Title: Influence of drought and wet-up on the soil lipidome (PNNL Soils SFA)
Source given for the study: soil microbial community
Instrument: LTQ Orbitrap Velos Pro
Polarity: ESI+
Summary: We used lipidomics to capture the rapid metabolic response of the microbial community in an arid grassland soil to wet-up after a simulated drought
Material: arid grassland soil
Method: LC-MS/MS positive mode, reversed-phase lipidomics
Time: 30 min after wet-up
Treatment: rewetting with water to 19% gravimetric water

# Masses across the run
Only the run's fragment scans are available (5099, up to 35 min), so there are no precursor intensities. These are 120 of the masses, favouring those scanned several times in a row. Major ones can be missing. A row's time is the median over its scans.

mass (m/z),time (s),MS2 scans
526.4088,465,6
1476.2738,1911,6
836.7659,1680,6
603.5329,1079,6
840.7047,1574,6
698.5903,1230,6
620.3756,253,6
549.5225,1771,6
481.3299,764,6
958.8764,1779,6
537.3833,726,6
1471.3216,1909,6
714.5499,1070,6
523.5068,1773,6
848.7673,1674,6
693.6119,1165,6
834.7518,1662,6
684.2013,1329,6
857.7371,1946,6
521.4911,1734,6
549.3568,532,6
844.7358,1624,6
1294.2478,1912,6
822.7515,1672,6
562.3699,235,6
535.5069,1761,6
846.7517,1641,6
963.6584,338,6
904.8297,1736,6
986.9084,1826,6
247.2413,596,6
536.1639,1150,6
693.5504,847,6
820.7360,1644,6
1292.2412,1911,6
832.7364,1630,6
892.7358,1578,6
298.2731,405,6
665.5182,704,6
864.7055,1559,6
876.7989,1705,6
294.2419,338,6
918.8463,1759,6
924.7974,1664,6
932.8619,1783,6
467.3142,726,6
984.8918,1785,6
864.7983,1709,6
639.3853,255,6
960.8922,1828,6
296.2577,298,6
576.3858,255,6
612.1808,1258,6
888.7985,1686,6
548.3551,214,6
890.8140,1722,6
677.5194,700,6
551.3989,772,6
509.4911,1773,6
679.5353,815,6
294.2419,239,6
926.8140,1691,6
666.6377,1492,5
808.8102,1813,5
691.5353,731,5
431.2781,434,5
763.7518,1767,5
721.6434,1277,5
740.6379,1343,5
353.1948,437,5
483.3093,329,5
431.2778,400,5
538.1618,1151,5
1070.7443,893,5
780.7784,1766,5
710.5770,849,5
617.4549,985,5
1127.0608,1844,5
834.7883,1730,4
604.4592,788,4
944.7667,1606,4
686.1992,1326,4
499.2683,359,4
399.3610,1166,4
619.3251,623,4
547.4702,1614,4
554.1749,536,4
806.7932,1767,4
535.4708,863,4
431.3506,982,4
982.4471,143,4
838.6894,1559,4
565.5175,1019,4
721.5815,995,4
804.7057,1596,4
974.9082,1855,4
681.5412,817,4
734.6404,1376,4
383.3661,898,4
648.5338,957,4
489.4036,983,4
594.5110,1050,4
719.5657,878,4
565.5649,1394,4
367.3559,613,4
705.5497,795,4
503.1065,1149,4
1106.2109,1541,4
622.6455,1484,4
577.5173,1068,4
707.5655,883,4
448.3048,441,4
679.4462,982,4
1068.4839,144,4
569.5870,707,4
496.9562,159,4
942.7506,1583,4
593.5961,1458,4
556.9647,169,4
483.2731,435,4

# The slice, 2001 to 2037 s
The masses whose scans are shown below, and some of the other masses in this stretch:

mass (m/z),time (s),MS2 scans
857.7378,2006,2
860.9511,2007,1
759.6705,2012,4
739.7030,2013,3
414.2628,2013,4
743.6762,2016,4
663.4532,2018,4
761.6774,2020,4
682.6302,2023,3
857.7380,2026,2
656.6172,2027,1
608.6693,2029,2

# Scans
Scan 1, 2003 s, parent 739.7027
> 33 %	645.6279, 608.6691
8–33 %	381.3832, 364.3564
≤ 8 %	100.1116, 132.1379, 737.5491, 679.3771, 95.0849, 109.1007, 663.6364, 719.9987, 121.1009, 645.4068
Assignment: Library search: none. Candidate ion formulas, none certain: C49H91N2O2+ 0.50. Low-mass fragments fit 132.1379 C7H18NO+, 100.1116 C6H14N+.

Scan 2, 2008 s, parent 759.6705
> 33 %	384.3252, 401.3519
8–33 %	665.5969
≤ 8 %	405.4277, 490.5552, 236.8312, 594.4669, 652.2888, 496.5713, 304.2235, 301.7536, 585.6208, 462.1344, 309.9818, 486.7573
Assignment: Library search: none. Candidate ion formulas, none certain: C44H92N2O5P+ 0.10.

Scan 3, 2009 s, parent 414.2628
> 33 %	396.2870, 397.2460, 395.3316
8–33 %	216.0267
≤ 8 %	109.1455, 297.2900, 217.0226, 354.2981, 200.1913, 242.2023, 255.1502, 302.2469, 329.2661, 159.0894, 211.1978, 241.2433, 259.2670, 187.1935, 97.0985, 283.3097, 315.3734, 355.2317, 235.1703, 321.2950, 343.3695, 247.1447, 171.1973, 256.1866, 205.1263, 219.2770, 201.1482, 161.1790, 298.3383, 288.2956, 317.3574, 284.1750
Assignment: The ion is C25H36NO4+. A better scan would help confirm this. Some main peaks are unassigned, so the spectrum may be mixed.

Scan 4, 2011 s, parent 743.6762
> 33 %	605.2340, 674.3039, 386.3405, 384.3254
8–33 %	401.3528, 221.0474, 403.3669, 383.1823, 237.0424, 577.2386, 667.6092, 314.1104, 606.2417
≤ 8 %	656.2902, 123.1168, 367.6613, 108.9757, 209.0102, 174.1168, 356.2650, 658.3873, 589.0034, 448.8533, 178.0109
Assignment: Ion formula probably C49H88N2NaO+. A better scan would help confirm this.

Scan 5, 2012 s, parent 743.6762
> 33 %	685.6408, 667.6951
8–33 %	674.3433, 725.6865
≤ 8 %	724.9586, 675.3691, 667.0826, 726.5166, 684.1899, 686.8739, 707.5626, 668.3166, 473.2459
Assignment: Ion formula probably C49H88N2NaO+. A better scan would help confirm this.

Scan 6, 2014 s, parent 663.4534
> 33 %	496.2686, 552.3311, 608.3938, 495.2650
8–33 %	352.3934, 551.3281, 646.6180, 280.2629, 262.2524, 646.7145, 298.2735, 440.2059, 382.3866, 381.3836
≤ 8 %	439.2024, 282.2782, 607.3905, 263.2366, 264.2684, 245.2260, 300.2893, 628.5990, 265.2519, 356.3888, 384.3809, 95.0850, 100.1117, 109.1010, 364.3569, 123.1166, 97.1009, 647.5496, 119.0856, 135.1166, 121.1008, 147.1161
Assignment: The ion is C42H64O4P+. Some main peaks are unassigned, so the spectrum may be mixed.

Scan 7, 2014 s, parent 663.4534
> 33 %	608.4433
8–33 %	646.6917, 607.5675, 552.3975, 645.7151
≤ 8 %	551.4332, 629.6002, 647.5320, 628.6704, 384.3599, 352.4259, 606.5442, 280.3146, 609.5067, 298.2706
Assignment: The ion is C42H64O4P+. A better scan would help confirm this. Some main peaks are unassigned, so the spectrum may be mixed.

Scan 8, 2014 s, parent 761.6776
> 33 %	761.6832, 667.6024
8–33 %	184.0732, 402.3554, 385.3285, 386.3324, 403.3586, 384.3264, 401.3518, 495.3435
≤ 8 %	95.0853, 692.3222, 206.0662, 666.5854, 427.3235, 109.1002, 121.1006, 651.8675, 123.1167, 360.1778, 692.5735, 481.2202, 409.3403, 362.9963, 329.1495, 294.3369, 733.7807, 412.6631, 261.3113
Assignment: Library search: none. Formula: undetermined. Low-mass fragments fit 123.1167 C9H15+, 121.1006 C9H13+, 109.1002 C8H13+, 95.0853 C7H11+.

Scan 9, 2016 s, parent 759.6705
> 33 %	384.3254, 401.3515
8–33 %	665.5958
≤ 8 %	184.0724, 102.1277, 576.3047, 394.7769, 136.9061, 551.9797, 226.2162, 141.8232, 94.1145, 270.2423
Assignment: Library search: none. Candidate ion formulas, none certain: C44H92N2O5P+ 0.20.

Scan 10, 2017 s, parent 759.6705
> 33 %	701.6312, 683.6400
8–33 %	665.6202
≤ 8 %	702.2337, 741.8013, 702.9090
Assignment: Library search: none. Candidate ion formulas, none certain: C51H87N2O2+ 0.08.

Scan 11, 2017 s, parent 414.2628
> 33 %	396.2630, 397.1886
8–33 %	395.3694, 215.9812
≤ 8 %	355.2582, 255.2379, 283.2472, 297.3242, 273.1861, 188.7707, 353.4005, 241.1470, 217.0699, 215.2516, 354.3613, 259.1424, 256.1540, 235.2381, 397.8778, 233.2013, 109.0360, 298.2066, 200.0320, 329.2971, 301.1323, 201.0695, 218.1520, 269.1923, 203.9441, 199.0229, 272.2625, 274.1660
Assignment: The ion is C25H36NO4+. A better scan would help confirm this. Some main peaks are unassigned, so the spectrum may be mixed.

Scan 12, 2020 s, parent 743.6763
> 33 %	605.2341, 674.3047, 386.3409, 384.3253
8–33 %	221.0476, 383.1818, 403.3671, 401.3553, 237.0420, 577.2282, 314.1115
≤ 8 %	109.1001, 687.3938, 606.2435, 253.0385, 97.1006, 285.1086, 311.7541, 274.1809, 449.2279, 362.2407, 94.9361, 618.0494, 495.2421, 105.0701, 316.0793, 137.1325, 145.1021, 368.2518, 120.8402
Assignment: Ion formula probably C49H88N2NaO+. A better scan would help confirm this.

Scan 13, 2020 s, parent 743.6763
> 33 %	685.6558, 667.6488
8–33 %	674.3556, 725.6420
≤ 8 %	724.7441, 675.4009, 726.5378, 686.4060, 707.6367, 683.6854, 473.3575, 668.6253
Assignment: Ion formula probably C49H88N2NaO+. A better scan would help confirm this.

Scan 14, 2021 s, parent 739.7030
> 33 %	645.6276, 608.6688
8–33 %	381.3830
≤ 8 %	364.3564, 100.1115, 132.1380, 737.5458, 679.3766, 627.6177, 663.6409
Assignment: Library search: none. Candidate ion formulas, none certain: C49H91N2O2+ 0.58. Under C49H91N2O2+: peaks explained: 645.6276 C42H81N2O2+, 608.6688 C41H86NO+, 381.3830 C24H49N2O+, 364.3564 C24H46NO+, 132.1380 C7H18NO+, 100.1115 C6H14N+.

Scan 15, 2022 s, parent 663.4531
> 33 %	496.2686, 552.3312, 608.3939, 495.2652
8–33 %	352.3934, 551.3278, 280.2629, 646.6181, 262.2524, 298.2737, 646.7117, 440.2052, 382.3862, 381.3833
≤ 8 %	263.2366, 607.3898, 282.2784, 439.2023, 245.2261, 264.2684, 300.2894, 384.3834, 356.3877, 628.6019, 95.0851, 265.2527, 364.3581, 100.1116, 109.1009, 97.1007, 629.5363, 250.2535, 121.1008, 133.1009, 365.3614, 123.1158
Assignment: The ion is C42H64O4P+. Some main peaks are unassigned, so the spectrum may be mixed.

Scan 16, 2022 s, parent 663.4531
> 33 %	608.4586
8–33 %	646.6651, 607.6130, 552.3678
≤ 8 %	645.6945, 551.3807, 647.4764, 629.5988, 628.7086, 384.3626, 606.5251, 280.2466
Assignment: The ion is C42H64O4P+. A better scan would help confirm this. Some main peaks are unassigned, so the spectrum may be mixed.

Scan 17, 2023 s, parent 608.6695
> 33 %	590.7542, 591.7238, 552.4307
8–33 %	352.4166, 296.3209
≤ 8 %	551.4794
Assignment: Likely inorganic or metal-containing ion. A better scan would help confirm this. Confidence 0.78.

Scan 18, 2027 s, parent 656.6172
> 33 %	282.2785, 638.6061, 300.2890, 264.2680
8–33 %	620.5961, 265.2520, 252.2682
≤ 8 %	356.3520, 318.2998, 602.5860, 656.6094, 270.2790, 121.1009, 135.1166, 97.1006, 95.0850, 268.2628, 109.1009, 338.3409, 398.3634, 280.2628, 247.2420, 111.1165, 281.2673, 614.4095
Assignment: Tentatively the lipid Cer 40:0;O4 (C40H81NO5, [M+H]+). Confidence 0.55.
Peaks:
- 252.2682 C17H34N+
- 264.2680 C18H34N+
- 265.2520 C18H33O+
- 282.2785 C18H36NO+
- 300.2890 C18H38NO2+
- 318.2998 C18H40NO3+
- 356.3520 C22H46NO2+
- 602.5860 C40H76NO2+
- 620.5961 C40H78NO3+
- 638.6061 C40H80NO4+
- 656.6094 precursor

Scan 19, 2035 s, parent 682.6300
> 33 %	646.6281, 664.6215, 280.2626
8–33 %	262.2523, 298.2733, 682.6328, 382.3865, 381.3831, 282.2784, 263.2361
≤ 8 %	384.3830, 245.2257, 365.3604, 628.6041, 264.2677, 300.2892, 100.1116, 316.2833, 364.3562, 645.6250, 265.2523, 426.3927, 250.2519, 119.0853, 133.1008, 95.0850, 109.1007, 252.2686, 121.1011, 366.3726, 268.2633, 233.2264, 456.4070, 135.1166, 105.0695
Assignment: Ion formula probably C42H84NO5+. Confidence 0.86.
Peaks:
- 100.1116 C6H14N+
- 245.2257 C18H29+
- 262.2523 C18H32N+
- 263.2361 C18H31O+
- 264.2677 C18H34N+
- 280.2626 C18H34NO+
- 282.2784 C18H36NO+
- 298.2733 C18H36NO2+
- 300.2892 C18H38NO2+
- 384.3830 C24H50NO2+
- 664.6215 C42H82NO4+
- 682.6328 precursor

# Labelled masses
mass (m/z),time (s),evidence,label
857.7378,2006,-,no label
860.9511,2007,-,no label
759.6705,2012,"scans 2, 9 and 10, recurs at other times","no label (perhaps background, or a peak's tail)"
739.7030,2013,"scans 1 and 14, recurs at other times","no label (perhaps background, or a peak's tail)"
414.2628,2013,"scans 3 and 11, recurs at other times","probably C25H36NO4+ (the spectrum may be mixed) (perhaps background, or a peak's tail)"
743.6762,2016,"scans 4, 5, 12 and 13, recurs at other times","tentatively C49H88N2NaO+ (perhaps background, or a peak's tail)"
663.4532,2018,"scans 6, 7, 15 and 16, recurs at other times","probably C42H64O4P+ (the spectrum may be mixed) (perhaps background, or a peak's tail)"
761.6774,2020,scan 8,no label
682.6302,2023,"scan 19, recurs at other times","tentatively C42H84NO5+ (perhaps background, or a peak's tail)"
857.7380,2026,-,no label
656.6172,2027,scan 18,"tentatively Cer 40:0;O4, C40H81NO5 [M+H]+"
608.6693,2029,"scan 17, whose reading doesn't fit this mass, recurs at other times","no label (perhaps background, or a peak's tail)"